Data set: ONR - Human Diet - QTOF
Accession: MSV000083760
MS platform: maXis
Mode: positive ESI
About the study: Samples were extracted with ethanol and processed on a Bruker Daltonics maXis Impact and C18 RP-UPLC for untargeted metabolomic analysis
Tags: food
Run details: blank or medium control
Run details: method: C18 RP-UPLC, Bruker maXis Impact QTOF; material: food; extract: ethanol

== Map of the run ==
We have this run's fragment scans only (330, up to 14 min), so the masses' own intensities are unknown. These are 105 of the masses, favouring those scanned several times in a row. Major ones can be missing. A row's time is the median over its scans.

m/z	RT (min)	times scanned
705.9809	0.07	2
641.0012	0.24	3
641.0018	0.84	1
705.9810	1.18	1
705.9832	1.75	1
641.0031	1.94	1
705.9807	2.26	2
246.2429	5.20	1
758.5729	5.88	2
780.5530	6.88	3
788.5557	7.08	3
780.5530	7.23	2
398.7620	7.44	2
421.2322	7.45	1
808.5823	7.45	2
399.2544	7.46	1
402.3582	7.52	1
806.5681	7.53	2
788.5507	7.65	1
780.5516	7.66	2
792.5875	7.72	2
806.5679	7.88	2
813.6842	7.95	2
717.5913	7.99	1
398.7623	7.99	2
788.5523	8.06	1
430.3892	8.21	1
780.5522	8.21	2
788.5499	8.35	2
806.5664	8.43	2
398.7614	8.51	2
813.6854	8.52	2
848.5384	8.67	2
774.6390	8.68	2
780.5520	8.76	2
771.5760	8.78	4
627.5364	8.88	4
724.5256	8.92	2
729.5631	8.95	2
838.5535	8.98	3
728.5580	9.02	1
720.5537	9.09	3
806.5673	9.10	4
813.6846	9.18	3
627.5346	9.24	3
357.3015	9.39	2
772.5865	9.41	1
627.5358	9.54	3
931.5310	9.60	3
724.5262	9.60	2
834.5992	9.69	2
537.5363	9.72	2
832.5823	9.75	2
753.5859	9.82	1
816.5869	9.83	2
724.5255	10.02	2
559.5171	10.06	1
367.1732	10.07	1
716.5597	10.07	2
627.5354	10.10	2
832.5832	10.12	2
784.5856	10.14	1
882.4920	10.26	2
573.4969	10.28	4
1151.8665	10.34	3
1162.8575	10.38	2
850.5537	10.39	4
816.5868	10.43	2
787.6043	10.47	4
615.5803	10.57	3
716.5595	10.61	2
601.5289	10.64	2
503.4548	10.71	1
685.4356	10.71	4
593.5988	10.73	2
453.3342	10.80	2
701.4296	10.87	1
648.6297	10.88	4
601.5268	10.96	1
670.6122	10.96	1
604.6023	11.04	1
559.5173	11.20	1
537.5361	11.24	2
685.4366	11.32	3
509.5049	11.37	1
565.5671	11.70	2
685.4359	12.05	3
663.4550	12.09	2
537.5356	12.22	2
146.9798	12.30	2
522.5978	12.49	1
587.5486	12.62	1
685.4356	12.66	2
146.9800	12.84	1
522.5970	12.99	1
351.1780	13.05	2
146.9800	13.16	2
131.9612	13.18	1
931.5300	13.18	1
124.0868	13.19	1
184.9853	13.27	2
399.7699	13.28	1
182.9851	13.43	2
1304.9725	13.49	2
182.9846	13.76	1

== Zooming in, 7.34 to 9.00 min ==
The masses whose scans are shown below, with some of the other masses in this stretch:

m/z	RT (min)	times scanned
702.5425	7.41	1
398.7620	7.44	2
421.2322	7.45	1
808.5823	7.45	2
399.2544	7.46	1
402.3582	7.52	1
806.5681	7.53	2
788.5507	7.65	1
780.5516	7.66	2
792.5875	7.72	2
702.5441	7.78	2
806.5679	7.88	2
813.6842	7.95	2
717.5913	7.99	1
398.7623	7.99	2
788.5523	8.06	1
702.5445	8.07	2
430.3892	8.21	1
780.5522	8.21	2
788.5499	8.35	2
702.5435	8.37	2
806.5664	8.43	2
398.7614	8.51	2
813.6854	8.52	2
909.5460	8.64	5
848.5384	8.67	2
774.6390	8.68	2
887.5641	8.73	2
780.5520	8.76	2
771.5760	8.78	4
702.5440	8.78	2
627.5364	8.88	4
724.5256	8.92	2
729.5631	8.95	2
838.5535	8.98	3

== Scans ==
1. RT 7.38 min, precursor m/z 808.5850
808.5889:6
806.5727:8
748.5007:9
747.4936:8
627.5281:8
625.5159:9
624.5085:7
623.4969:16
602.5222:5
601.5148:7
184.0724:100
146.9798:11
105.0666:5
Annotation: The ion is C46H83NO8P+. Estimated probability 0.94. Likely class: Glycerophospholipids.
Peak formulas, by exact mass:
  625.5159 C34H74O7P+ loss of C12H9NO
  808.5889 precursor

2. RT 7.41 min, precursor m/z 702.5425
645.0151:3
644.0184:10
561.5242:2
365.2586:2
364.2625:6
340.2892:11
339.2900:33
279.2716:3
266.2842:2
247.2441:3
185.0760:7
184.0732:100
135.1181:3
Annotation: Best ion formula, uncertain: C39H77NO7P+. Estimated probability 0.79. Likely class: Glycerophospholipids.
Peak formulas, by exact mass:
  339.2900 C21H39O3+

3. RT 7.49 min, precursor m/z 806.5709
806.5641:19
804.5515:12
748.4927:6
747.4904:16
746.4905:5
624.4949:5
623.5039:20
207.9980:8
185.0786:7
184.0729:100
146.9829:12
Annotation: Likely formula C46H80NO8P ([M+H]+, ion C46H81NO8P+). Estimated probability 0.91. Likely class: Glycerophospholipids.
Peak formulas, by exact mass:
  623.5039 C41H67O4+ loss of C5H14NO4P
  624.4949 C33H71NO7P+ loss of C13H10O
  806.5641 precursor

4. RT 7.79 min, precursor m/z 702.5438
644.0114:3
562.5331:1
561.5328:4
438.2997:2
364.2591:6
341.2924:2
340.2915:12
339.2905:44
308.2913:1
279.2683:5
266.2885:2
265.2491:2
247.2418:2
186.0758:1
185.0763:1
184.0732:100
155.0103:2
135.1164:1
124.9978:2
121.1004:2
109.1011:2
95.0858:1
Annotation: The ion is C39H77NO7P+. Estimated probability 1.00. Likely class: Glycerophospholipids.
Peak formulas, by exact mass:
  279.2683 C19H35O+
  339.2905 C21H39O3+

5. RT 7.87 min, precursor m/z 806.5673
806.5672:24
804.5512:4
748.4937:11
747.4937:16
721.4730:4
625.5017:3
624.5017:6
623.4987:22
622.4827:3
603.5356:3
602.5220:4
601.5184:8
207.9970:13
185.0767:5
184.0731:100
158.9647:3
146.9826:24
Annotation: Likely formula C46H80NO8P ([M+H]+, ion C46H81NO8P+). Estimated probability 0.93.
Peak formulas, by exact mass:
  601.5184 C39H69O4+
  748.4937 C42H71NO8P+ loss of C4H10
  806.5672 precursor

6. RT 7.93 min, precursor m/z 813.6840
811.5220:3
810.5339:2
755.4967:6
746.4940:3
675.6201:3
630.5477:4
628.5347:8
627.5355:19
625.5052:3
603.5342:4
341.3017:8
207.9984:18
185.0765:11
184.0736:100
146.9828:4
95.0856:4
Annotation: Likely formula C47H93N2O6P ([M+H]+, ion C47H94N2O6P+). Estimated probability 0.91. Likely class: Sphingolipids.
Peak formulas, by exact mass:
  95.0856 C7H11+

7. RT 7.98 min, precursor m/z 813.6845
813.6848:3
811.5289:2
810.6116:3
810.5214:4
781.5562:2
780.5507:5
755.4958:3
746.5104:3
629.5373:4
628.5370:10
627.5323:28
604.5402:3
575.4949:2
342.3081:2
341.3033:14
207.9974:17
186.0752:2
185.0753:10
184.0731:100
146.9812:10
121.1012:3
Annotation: Best ion formula, uncertain: C47H94N2O6P+. This spectrum alone may not be enough to confirm it. Estimated probability 0.64.

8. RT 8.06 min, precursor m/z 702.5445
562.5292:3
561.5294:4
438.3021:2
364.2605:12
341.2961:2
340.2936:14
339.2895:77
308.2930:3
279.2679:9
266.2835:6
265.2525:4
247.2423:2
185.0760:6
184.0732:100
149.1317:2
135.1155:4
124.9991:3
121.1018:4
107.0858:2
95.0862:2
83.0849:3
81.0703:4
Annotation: The ion is C39H77NO7P+. Estimated probability 1.00. Likely class: Glycerophospholipids.
Peak formulas, by exact mass:
  81.0703 C6H9+
  121.1018 C9H13+
  266.2835 C18H36N+
  279.2679 C19H35O+
  339.2895 C21H39O3+
  364.2605 C18H39NO4P+

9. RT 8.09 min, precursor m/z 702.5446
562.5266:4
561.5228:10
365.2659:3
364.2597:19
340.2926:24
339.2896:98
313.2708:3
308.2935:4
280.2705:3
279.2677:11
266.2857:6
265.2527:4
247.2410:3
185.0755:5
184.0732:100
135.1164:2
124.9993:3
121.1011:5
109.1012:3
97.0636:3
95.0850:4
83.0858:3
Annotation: The ion is C39H77NO7P+. Estimated probability 1.00. Likely class: Glycerophospholipids.
Peak formulas, by exact mass:
  95.0850 C7H11+
  121.1011 C9H13+
  265.2527 C18H33O+
  279.2677 C19H35O+
  339.2896 C21H39O3+
  561.5228 C37H69O3+ loss of C2H8NO4P

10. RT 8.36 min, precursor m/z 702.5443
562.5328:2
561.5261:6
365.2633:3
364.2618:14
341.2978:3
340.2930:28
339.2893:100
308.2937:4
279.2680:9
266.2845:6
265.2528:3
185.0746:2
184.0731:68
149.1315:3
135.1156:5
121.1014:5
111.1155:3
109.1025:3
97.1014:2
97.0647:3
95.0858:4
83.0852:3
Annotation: The ion is C39H77NO7P+. Estimated probability 1.00. Likely class: Glycerophospholipids.
Peak formulas, by exact mass:
  121.1014 C9H13+
  266.2845 C18H36N+
  279.2680 C19H35O+
  339.2893 C21H39O3+
  364.2618 C18H39NO4P+

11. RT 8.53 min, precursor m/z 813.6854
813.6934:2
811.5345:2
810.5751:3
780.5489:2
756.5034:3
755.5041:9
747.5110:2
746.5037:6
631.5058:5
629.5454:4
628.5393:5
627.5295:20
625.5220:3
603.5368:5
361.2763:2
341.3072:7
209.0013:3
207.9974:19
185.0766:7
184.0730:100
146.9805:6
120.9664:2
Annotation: Likely formula C47H93N2O6P ([M+H]+, ion C47H94N2O6P+). Estimated probability 0.89. Likely class: Sphingolipids.
Peak formulas, by exact mass:
  631.5058 C36H72O6P+ loss of C11H22N2
  813.6934 precursor

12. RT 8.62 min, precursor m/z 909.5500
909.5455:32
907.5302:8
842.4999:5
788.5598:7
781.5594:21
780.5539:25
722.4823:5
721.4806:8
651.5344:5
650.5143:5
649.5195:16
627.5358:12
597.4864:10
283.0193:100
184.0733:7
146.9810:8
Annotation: Likely formula C47H83O13P ([M+Na]+, ion C47H83NaO13P+). Estimated probability 0.95. Likely class: Glycerophospholipids.
Peak formulas, by exact mass:
  146.9810 C2H5NaO4P+
  283.0193 C6H13NaO9P+
  627.5358 C41H71O4+
  649.5195 C43H69O4+
  721.4806 C41H70O8P+ loss of C6H13NaO5
  909.5455 precursor

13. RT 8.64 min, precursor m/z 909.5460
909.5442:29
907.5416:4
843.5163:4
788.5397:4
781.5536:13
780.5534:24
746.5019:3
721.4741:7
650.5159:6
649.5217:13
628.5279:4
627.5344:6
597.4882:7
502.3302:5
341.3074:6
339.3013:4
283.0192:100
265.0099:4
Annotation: Likely formula C47H83O13P ([M+Na]+, ion C47H83NaO13P+). Estimated probability 0.94. Likely class: Glycerophospholipids.
Peak formulas, by exact mass:
  283.0192 C6H13NaO9P+
  597.4882 C39H65O4+

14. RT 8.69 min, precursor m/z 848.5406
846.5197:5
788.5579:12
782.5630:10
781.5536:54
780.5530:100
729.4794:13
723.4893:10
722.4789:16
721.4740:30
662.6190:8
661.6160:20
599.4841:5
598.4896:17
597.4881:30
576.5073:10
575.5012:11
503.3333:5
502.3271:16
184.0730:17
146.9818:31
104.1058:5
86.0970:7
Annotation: Best ion formula, uncertain: C45H80NNaO10P+. This ion alone may not settle the call. Estimated probability 0.66.
Peak formulas, by exact mass:
  86.0970 C5H12N+
  146.9818 C2H5NaO4P+
  502.3271 C24H50NNaO6P+
  575.5012 C35H68NaO4+
  597.4881 C39H65O4+
  599.4841 C42H63O2+

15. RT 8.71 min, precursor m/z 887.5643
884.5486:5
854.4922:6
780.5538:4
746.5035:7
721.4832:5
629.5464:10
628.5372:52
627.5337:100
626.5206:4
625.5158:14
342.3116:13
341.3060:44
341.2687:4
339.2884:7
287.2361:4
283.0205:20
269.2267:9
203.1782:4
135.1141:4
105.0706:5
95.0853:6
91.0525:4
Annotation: Likely formula C47H83O13P ([M+H]+, ion C47H84O13P+). Estimated probability 0.96. Likely class: Glycerophospholipids.
Peak formulas, by exact mass:
  95.0853 C7H11+
  105.0706 C8H9+
  269.2267 C20H29+
  287.2361 C20H31O+
  341.2687 C20H37O4+
  341.3060 C21H41O3+
  625.5158 C34H74O7P+
  627.5337 C41H71O4+

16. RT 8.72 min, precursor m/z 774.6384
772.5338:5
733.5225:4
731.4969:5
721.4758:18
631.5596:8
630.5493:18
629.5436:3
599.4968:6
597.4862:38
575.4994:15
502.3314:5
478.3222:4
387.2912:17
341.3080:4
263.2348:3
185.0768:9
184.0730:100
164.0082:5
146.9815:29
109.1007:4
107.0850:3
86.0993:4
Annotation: Likely formula C44H88NO7P ([M+H]+, ion C44H89NO7P+). Estimated probability 0.92. Likely class: Glycerophospholipids. A better scan would help confirm this.
Peak formulas, by exact mass:
  597.4862 C32H70O7P+ loss of C12H19N

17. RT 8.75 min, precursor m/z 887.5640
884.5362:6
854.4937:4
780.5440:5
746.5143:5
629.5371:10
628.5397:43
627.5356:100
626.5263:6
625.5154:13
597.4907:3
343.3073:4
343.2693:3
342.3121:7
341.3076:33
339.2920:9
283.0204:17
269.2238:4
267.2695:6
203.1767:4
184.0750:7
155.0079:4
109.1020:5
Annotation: Likely formula C47H83O13P ([M+H]+, ion C47H84O13P+). Estimated probability 0.96. Likely class: Glycerophospholipids.
Peak formulas, by exact mass:
  109.1020 C8H13+
  625.5154 C34H74O7P+
  627.5356 C41H71O4+

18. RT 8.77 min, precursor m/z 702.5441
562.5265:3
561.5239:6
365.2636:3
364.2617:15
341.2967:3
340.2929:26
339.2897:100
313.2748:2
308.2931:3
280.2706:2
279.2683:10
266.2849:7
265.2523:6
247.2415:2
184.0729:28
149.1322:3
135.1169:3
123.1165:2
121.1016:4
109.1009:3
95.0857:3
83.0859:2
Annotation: The ion is C39H77NO7P+. Estimated probability 1.00. Likely class: Glycerophospholipids.
Peak formulas, by exact mass:
  265.2523 C18H33O+
  266.2849 C18H36N+
  279.2683 C19H35O+
  339.2897 C21H39O3+
  364.2617 C18H39NO4P+
  561.5239 C37H69O3+ loss of C2H8NO4P

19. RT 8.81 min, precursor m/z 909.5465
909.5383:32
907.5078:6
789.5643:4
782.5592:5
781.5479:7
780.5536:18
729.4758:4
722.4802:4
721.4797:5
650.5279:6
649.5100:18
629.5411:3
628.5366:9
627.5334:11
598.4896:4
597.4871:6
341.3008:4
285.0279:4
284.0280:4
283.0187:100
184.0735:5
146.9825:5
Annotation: Likely formula C47H83O13P ([M+Na]+, ion C47H83NaO13P+). Estimated probability 0.94. Likely class: Glycerophospholipids.
Peak formulas, by exact mass:
  146.9825 C2H5NaO4P+
  283.0187 C6H13NaO9P+
  909.5383 precursor

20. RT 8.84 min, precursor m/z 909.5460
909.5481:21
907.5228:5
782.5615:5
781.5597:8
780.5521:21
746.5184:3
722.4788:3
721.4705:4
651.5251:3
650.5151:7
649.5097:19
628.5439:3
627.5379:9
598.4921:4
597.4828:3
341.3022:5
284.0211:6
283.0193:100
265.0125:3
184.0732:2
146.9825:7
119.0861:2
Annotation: Likely formula C47H83O13P ([M+Na]+, ion C47H83NaO13P+). Estimated probability 0.95. Likely class: Glycerophospholipids.
Peak formulas, by exact mass:
  146.9825 C2H5NaO4P+
  283.0193 C6H13NaO9P+
  909.5481 precursor

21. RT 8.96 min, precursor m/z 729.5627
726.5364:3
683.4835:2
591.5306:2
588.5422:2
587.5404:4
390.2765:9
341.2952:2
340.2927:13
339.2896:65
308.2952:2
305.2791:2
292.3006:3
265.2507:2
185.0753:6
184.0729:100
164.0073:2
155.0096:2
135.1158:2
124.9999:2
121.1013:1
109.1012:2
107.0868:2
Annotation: The ion is C41H79NO7P+. Estimated probability 0.95. Likely class: Glycerophospholipids. The selected precursor is its M+1 isotope peak.

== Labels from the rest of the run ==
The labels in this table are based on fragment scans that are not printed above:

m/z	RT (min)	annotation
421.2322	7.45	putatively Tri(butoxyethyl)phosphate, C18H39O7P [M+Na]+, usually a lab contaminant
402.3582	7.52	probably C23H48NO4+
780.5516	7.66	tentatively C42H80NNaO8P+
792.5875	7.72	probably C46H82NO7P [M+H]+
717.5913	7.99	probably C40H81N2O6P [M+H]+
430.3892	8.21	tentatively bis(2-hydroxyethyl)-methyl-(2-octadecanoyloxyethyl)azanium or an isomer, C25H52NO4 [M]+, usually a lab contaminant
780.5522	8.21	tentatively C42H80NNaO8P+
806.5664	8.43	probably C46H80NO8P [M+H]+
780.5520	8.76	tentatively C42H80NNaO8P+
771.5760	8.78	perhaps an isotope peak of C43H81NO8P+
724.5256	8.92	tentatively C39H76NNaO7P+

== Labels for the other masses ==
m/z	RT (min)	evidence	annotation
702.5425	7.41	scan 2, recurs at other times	tentatively C39H77NO7P+ (perhaps background, or a peak's tail)
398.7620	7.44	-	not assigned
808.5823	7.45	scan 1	C46H83NO8P+
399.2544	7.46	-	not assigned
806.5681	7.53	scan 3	probably C46H80NO8P [M+H]+
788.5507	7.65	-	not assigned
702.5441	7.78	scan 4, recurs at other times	C39H77NO7P+ (perhaps background, or a peak's tail)
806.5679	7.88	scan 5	probably C46H80NO8P [M+H]+
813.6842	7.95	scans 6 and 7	probably C47H93N2O6P [M+H]+
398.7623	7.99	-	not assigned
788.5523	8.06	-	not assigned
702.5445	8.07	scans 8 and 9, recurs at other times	C39H77NO7P+ (perhaps background, or a peak's tail)
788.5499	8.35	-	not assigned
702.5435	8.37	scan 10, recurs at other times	C39H77NO7P+ (perhaps background, or a peak's tail)
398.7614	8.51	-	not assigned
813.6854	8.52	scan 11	probably C47H93N2O6P [M+H]+
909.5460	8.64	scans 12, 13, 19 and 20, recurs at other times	probably C47H83O13P [M+Na]+ (perhaps background, or a peak's tail)
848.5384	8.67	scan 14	tentatively C45H80NNaO10P+
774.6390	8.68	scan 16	probably C44H88NO7P [M+H]+
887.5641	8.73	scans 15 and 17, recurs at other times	probably C47H83O13P [M+H]+ (perhaps background, or a peak's tail)
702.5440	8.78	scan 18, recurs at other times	C39H77NO7P+ (perhaps background, or a peak's tail)
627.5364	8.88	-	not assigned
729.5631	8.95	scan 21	perhaps an isotope peak of C41H79NO7P+
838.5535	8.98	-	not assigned